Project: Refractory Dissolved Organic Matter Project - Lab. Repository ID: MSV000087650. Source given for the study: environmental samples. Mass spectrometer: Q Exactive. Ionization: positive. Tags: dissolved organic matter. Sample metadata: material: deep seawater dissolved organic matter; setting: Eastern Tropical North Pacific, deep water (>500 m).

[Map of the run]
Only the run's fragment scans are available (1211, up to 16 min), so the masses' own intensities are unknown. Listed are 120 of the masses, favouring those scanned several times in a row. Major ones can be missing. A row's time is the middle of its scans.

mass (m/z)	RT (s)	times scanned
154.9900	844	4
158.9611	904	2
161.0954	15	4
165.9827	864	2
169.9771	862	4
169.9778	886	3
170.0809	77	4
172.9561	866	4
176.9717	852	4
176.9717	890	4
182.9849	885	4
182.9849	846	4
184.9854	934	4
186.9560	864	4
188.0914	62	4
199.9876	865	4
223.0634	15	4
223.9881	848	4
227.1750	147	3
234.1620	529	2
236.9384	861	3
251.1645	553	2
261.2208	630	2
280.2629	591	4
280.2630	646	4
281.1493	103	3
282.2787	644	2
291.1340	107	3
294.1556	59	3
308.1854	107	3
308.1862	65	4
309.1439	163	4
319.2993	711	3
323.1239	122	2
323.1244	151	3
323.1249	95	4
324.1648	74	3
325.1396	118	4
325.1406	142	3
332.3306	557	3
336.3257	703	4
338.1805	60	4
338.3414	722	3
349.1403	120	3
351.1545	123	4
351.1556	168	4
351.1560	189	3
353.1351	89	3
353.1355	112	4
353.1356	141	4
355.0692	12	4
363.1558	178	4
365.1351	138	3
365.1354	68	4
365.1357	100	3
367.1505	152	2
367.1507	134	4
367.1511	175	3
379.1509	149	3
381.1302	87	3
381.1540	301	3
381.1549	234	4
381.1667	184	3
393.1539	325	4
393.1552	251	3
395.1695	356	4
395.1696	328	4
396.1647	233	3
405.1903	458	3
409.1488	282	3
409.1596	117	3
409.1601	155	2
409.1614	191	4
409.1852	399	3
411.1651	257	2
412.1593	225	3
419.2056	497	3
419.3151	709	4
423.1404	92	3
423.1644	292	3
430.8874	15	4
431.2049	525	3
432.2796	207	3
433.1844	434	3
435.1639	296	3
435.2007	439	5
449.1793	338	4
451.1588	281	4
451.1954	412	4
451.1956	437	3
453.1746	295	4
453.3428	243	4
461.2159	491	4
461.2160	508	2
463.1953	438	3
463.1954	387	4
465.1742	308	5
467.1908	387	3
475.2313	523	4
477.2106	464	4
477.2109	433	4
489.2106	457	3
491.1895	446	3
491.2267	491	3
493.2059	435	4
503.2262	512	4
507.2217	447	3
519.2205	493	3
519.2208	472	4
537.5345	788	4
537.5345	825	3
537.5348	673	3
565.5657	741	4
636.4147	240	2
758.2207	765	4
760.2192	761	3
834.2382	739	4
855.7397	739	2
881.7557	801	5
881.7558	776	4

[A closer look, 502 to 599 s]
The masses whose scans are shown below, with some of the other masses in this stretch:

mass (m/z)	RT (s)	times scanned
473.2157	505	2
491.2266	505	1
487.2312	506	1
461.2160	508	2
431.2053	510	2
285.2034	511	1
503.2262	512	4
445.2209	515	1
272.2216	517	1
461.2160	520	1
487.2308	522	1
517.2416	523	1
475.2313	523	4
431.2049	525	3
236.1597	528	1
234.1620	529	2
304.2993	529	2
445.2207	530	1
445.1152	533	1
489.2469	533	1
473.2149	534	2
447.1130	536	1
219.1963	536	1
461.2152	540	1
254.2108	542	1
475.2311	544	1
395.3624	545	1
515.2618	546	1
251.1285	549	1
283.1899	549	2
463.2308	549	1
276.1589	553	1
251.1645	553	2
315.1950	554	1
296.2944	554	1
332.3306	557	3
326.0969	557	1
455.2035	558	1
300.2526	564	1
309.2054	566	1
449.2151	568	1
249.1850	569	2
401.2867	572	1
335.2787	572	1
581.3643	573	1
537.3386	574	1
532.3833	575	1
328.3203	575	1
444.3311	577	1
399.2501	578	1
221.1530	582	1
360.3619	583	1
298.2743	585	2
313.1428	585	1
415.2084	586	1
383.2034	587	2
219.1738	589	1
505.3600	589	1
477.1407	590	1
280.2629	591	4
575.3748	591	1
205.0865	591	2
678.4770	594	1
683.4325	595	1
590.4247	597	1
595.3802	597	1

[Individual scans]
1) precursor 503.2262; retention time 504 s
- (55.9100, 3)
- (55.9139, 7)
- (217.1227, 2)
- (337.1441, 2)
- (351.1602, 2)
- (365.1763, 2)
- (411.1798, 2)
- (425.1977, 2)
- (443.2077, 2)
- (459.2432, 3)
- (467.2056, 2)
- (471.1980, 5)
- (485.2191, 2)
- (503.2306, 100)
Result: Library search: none. No confident formula. Precursor loses CH4O to 471.1980.

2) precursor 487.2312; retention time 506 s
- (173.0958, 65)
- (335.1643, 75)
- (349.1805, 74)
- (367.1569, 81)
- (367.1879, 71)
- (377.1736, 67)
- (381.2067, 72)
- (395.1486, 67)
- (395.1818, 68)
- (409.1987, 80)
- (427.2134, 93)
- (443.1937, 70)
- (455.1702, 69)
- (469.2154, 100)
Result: Best ion formula, uncertain: C27H35O8+. Another ion of the same compound would help confirm this.

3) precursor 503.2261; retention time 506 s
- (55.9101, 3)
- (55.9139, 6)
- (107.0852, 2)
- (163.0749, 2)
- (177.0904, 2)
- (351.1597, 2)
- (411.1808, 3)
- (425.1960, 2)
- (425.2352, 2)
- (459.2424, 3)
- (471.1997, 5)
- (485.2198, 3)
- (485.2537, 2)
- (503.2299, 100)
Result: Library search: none. No confident formula. Precursor loses CH4O to 471.1997. Low-mass fragments fit 107.0852 C8H11+.

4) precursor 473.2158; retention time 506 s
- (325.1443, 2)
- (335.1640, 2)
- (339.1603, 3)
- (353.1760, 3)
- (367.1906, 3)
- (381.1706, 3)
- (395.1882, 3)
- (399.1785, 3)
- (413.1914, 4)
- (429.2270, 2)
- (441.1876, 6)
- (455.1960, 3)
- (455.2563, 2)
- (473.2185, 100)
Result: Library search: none. No confident formula. Precursor loses CH4O to 441.1876.

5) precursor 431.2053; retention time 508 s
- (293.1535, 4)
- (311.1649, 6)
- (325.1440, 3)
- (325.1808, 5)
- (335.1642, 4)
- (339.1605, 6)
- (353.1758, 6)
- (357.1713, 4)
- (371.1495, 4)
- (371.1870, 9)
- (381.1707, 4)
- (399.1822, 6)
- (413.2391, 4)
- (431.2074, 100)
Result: The ion is C24H31O7+. This scan alone may not settle the call.

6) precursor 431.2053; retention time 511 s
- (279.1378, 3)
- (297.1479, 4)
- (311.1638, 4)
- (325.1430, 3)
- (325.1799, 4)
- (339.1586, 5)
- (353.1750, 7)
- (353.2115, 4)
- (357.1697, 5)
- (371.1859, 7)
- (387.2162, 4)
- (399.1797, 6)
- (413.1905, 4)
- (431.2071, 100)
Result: The ion is C24H31O7+. This scan alone may not settle the call.

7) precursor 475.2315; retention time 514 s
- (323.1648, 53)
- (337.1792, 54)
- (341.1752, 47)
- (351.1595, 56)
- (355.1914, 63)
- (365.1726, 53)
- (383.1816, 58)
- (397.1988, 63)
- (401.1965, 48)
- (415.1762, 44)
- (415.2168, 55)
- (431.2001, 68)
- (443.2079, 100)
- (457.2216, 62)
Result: Best ion formula, uncertain: C26H35O8+.

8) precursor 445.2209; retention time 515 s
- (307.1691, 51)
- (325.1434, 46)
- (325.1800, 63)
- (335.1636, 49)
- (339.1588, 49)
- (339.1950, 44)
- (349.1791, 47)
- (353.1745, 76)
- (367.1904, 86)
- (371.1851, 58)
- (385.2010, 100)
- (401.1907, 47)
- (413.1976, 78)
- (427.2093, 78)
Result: The ion is C25H33O7+. This scan alone may not settle the call.
Annotated peaks: 427.2093 C25H31O6+ (loss of H2O); 353.1745 C22H25O4+ (loss of C3H8O3); 349.1791 C23H25O3+; 339.1950 C22H27O3+ (loss of C3H6O4); 339.1588 C21H23O4+ (loss of C4H10O3); 335.1636 C22H23O3+; 307.1691 C21H23O2+ (loss of C4H10O5)

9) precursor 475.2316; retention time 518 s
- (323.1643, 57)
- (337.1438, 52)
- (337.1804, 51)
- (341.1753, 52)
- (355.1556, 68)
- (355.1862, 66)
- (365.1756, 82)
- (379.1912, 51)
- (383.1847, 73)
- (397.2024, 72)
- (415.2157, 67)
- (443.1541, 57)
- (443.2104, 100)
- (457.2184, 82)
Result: Best ion formula, uncertain: C26H35O8+.

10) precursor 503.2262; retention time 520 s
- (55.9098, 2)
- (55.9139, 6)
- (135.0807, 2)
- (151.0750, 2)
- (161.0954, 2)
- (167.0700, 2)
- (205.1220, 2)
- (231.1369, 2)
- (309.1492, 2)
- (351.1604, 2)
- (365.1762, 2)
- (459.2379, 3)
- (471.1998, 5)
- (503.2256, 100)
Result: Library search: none. No confident formula. Precursor loses CH4O to 471.1998. Low-mass fragments fit 167.0700 C9H11O3+, 151.0750 C9H11O2+.

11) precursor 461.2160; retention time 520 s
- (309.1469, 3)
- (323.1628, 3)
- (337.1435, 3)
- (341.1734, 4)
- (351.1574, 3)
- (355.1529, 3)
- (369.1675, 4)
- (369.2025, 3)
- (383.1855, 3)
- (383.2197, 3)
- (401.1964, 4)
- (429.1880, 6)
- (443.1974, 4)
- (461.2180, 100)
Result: Likely formula C25H32O8 ([M+H]+, ion C25H33O8+). This scan alone may not settle the call.
Annotated peaks: 461.2180 C25H33O8+ (precursor); 429.1880 C24H29O7+ (loss of CH4O); 383.2197 C24H31O4+ (loss of CH2O4); 369.1675 C22H25O5+ (loss of C3H8O3); 355.1529 C21H23O5+ (loss of C4H10O3); 351.1574 C22H23O4+; 341.1734 C21H25O4+ (loss of C4H8O4); 323.1628 C21H23O3+ (loss of C4H10O5); 309.1469 C20H21O3+ (loss of C5H12O5)

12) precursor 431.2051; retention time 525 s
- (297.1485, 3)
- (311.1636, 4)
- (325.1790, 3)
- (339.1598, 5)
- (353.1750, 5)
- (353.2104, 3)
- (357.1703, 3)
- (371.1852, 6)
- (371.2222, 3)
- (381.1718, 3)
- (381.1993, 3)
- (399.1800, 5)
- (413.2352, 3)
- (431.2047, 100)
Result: Best ion formula, uncertain: C24H31O7+. This scan alone may not settle the call.

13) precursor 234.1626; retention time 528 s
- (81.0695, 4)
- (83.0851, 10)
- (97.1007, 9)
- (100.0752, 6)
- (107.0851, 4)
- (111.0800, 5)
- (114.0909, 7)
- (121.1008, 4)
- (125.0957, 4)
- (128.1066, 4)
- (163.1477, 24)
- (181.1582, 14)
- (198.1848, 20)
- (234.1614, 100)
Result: Best ion formula, uncertain: C12H25ClNO+.
Annotated peaks: 234.1614 C12H25ClNO+ (precursor); 198.1848 C12H24NO+ (loss of HCl); 128.1066 C7H14NO+ (loss of C5H11Cl); 125.0957 C8H13O+; 121.1008 C9H13+; 114.0909 C6H12NO+ (loss of C6H13Cl); 111.0800 C7H11O+; 107.0851 C8H11+; 100.0752 C5H10NO+ (loss of C7H15Cl); 97.1007 C7H13+ (loss of C5H12ClNO); 83.0851 C6H11+ (loss of C6H14ClNO); 81.0695 C6H9+

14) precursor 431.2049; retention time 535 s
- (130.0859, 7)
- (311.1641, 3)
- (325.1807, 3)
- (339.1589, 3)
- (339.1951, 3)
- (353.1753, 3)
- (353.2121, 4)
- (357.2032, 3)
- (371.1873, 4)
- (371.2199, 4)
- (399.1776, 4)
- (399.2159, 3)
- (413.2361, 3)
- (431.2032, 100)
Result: The ion is C24H31O7+. This scan alone may not settle the call.

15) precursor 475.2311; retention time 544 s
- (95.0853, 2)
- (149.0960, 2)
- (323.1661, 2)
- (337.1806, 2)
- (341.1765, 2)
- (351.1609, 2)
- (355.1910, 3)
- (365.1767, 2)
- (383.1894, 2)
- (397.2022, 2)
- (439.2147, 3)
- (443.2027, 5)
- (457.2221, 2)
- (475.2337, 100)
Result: The ion is C26H35O8+. This scan alone may not settle the call.

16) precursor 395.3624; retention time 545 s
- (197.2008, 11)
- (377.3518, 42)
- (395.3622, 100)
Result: Best ion formula, uncertain: C24H47N2O2+.
Annotated peaks: 395.3622 C24H47N2O2+ (precursor); 377.3518 C24H45N2O+ (loss of H2O); 197.2008 C12H25N2+ (loss of C12H22O2)

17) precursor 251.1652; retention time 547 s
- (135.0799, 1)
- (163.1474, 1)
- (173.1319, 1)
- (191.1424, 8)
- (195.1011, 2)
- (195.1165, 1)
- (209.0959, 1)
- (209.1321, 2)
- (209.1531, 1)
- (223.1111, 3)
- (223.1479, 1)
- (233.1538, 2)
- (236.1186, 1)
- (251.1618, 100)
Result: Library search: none. No confident formula. Precursor loses H2O to 233.1538, C2H2O to 209.1531, C4H8 to 195.1011. Low-mass fragments fit 173.1319 C13H17+, 163.1474 C12H19+, 135.0799 C9H11O+.

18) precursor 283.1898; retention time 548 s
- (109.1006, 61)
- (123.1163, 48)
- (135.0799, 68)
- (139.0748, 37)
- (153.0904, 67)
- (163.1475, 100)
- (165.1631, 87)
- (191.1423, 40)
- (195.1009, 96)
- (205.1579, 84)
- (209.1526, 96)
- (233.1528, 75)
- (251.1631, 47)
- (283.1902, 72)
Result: Best ion formula, uncertain: C16H27O4+.
Annotated peaks: 283.1902 C16H27O4+ (precursor); 251.1631 C15H23O3+ (loss of CH4O); 233.1528 C15H21O2+; 209.1526 C13H21O2+ (loss of C3H6O2); 205.1579 C14H21O+ (loss of C2H6O3); 195.1009 C11H15O3+ (loss of C5H12O); 191.1423 C13H19O+ (loss of C3H8O3); 165.1631 C12H21+ (loss of C4H6O4); 163.1475 C12H19+ (loss of C4H8O4); 153.0904 C9H13O2+ (loss of C7H14O2); 139.0748 C8H11O2+ (loss of C8H16O2); 135.0799 C9H11O+ (loss of C7H16O3); 123.1163 C9H15+ (loss of C7H12O4); 109.1006 C8H13+ (loss of C8H14O4)

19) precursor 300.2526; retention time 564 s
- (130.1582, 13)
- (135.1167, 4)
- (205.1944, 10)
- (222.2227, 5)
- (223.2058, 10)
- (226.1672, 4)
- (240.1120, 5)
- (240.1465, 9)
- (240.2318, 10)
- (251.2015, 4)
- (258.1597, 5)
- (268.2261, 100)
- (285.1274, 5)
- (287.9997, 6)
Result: The ion is C17H34NO3+.
Annotated peaks: 268.2261 C16H30NO2+ (loss of CH4O); 240.2318 C15H30NO+ (loss of C2H4O2); 223.2058 C15H27O+ (loss of C2H7NO2); 205.1944 C15H25+; 130.1582 C8H20N+ (loss of C9H14O3)
Possible structures for C17H33NO3 [M+H]+ (probability): 9-(octylamino)-9-oxononanoic acid, CCCCCCCCNC(=O)CCCCCCCC(=O)O 11%; other 89%

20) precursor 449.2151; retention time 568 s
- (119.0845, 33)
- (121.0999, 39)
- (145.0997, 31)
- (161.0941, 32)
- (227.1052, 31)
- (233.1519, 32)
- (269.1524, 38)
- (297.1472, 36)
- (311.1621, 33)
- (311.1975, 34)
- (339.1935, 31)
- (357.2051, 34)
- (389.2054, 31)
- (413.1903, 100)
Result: Best ion formula, uncertain: C22H34NaO8+. Another ion of the same compound would help confirm this.
Annotated peaks: 357.2051 C22H29O4+; 311.1975 C19H28NaO2+ (loss of C3H6O6); 311.1621 C20H23O3+; 297.1472 C19H21O3+; 233.1519 C15H21O2+; 227.1052 C15H15O2+; 145.0997 C11H13+; 121.0999 C9H13+; 119.0845 C9H11+

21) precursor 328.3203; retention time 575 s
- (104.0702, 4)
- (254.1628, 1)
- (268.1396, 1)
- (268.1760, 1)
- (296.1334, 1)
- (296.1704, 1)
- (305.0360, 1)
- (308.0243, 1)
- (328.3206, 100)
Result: The ion is C20H42NO2+.

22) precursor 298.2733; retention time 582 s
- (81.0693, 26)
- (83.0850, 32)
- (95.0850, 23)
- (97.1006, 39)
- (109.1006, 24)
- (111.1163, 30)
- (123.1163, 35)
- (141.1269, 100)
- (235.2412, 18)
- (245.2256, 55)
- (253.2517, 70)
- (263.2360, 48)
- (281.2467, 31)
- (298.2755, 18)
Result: The ion is C18H36NO2+.
Annotated peaks: 298.2755 C18H36NO2+ (precursor); 281.2467 C18H33O2+ (loss of NH3); 263.2360 C18H31O+ (loss of H2O + NH3); 253.2517 C17H33O+ (loss of CH3NO); 245.2256 C18H29+ (loss of 2 H2O + NH3); 235.2412 C17H31+ (loss of CH5NO2); 141.1269 C9H17O+ (loss of C9H19NO); 123.1163 C9H15+ (loss of C9H21NO2); 111.1163 C8H15+ (loss of C10H21NO2); 109.1006 C8H13+ (loss of C10H23NO2); 97.1006 C7H13+; 95.0850 C7H11+; 83.0850 C6H11+; 81.0693 C6H9+

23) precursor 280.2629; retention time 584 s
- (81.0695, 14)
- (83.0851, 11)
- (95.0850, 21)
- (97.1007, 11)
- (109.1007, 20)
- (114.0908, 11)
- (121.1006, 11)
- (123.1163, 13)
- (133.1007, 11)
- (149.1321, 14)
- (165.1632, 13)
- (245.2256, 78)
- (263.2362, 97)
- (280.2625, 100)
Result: Probably FA 18:2 amide, C18H33NO, as [M+H]+.
Annotated peaks: 280.2625 C18H34NO+ (precursor); 263.2362 C18H31O+ (loss of NH3); 245.2256 C18H29+ (loss of H2O + NH3); 165.1632 C12H21+ (loss of C6H13NO); 149.1321 C11H17+ (loss of C7H17NO); 133.1007 C10H13+; 123.1163 C9H15+ (loss of C9H19NO); 121.1006 C9H13+ (loss of C9H21NO); 114.0908 C6H12NO+ (loss of C12H22); 109.1007 C8H13+ (loss of C10H21NO); 97.1007 C7H13+ (loss of C11H21NO); 95.0850 C7H11+ (loss of C11H23NO); 83.0851 C6H11+ (loss of C12H23NO); 81.0695 C6H9+ (loss of C12H25NO)

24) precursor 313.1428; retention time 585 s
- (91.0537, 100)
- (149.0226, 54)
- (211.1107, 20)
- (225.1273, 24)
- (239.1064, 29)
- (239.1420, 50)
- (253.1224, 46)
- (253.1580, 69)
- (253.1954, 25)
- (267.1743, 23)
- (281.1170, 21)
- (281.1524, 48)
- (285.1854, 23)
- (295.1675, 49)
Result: The ion is C19H21O4+.
Annotated peaks: 281.1170 C18H17O3+ (loss of CH4O); 239.1420 C17H19O+ (loss of C2H2O3); 239.1064 C16H15O2+ (loss of C3H6O2); 225.1273 C16H17O+ (loss of C3H4O3); 211.1107 C15H15O+ (loss of C4H6O3); 149.0226 C8H5O3+ (loss of C11H16O); 91.0537 C7H7+

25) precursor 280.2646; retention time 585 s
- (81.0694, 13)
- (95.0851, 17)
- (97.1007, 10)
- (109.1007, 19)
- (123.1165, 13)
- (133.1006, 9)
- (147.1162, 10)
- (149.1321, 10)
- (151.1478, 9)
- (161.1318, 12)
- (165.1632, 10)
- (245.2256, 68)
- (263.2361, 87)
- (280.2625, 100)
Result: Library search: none. No confident formula. Low-mass fragments fit 165.1632 C12H21+, 151.1478 C11H19+, 149.1321 C11H17+, 123.1165 C9H15+, 109.1007 C8H13+, 97.1007 C7H13+, 95.0851 C7H11+, 81.0694 C6H9+.

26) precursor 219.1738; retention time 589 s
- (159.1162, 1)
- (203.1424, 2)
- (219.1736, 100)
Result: The ion is C15H23O+. This scan alone may not settle the call.
Annotated peaks: 219.1736 C15H23O+ (precursor); 203.1424 C14H19O+ (loss of CH4); 159.1162 C12H15+ (loss of C3H8O)

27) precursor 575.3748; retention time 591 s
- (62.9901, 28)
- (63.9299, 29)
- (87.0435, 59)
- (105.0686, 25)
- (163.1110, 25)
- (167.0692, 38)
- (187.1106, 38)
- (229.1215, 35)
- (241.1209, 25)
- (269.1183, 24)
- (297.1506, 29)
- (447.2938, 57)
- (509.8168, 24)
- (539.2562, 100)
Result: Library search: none. No confident formula. Low-mass fragments fit 163.1110 C11H15O+, 87.0435 C4H7O2+.

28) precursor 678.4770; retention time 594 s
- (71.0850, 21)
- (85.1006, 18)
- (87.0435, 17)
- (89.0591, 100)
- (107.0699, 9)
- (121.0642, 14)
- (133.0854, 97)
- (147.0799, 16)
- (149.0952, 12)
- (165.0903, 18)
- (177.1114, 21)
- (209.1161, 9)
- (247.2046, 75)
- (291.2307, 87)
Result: The ion is C35H68NO11+.
Annotated peaks: 291.2307 C19H31O2+; 247.2046 C17H27O+; 209.1161 C12H17O3+; 177.1114 C8H17O4+; 165.0903 C10H13O2+; 149.0952 C10H13O+; 147.0799 C10H11O+; 133.0854 C6H13O3+; 121.0642 C8H9O+; 107.0699 C4H11O3+; 89.0591 C4H9O2+; 87.0435 C4H7O2+; 85.1006 C6H13+; 71.0850 C5H11+

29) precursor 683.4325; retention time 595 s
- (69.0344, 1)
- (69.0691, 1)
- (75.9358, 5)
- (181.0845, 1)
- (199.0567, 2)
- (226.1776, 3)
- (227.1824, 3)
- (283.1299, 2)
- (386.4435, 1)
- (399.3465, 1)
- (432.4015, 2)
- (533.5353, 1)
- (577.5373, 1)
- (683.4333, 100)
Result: The ion is C35H64NaO11+. Another ion of the same compound would help confirm this.

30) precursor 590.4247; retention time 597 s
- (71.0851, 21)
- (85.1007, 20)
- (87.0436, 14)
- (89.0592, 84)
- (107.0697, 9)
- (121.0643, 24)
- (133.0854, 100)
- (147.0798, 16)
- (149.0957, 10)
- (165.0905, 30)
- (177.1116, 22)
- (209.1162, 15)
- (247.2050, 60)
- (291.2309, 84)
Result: The ion is C31H60NO9+.
Annotated peaks: 291.2309 C19H31O2+; 247.2050 C17H27O+; 209.1162 C12H17O3+; 165.0905 C10H13O2+; 149.0957 C10H13O+; 147.0798 C10H11O+; 121.0643 C8H9O+; 107.0697 C4H11O3+; 87.0436 C4H7O2+; 85.1007 C6H13+; 71.0851 C5H11+

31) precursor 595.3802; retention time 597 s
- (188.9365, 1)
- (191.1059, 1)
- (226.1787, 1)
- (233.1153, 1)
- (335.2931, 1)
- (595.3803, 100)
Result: The ion is C31H56NaO9+. Another ion of the same compound would help confirm this.

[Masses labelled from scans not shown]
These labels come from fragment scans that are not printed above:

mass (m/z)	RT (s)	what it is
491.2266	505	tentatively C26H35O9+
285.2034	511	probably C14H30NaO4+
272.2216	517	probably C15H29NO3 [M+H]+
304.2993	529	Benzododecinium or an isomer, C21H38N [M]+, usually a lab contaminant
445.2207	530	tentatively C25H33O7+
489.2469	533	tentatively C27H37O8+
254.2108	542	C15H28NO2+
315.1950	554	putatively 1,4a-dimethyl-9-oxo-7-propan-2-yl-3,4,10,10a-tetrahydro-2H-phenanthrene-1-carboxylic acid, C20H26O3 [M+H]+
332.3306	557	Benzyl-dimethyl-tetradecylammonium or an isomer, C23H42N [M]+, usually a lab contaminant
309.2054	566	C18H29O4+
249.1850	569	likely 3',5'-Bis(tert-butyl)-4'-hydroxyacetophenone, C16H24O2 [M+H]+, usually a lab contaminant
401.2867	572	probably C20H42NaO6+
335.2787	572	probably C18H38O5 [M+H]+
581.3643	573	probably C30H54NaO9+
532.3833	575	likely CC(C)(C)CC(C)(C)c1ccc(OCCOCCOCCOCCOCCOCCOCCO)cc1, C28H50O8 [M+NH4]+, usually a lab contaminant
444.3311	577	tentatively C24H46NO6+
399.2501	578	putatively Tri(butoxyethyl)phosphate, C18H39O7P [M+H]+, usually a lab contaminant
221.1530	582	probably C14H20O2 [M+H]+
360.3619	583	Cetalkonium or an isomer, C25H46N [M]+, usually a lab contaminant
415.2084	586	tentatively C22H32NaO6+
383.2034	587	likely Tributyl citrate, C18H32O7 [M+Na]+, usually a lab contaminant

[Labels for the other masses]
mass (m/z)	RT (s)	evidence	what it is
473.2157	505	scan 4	not assigned
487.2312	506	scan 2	tentatively C27H35O8+
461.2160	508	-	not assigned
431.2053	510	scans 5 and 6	probably C24H31O7+
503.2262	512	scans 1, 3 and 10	not assigned
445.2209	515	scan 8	probably C25H33O7+
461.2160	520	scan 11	probably C25H32O8 [M+H]+
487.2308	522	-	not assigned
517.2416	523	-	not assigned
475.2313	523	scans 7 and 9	tentatively C26H35O8+
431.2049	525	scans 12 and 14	tentatively C24H31O7+
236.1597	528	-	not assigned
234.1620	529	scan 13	tentatively C12H25ClNO+
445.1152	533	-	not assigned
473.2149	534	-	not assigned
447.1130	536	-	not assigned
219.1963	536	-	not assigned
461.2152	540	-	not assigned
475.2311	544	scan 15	probably C26H35O8+
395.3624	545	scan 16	tentatively C24H47N2O2+
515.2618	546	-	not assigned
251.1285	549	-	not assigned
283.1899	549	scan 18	tentatively C16H27O4+
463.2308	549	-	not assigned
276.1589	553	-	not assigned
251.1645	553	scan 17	not assigned
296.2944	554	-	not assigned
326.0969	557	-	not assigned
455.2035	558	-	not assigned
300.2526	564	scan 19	C17H34NO3+
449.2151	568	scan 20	tentatively C22H34NaO8+
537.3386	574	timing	probably [M+Na]+ of the molecule that gives 532.3833 (C28H50O8), usually a lab contaminant
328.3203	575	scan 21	probably C20H42NO2+
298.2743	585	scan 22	C18H36NO2+
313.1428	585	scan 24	C19H21O4+
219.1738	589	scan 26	probably C15H23O+
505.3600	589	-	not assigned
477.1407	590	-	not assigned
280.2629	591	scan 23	likely FA 18:2 amide, C18H33NO [M+H]+
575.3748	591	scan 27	not assigned
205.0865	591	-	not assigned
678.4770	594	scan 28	C35H68NO11+
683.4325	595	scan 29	probably C35H64NaO11+
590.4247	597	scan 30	C31H60NO9+
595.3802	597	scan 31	probably C31H56NaO9+

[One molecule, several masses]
- At 575 s, 2 masses probably come from one molecule, likely CC(C)(C)CC(C)(C)c1ccc(OCCOCCOCCOCCOCCOCCOCCO)cc1 (C28H50O8), usually a lab contaminant: 532.3833 [M+NH4]+ and 537.3386 [M+Na]+.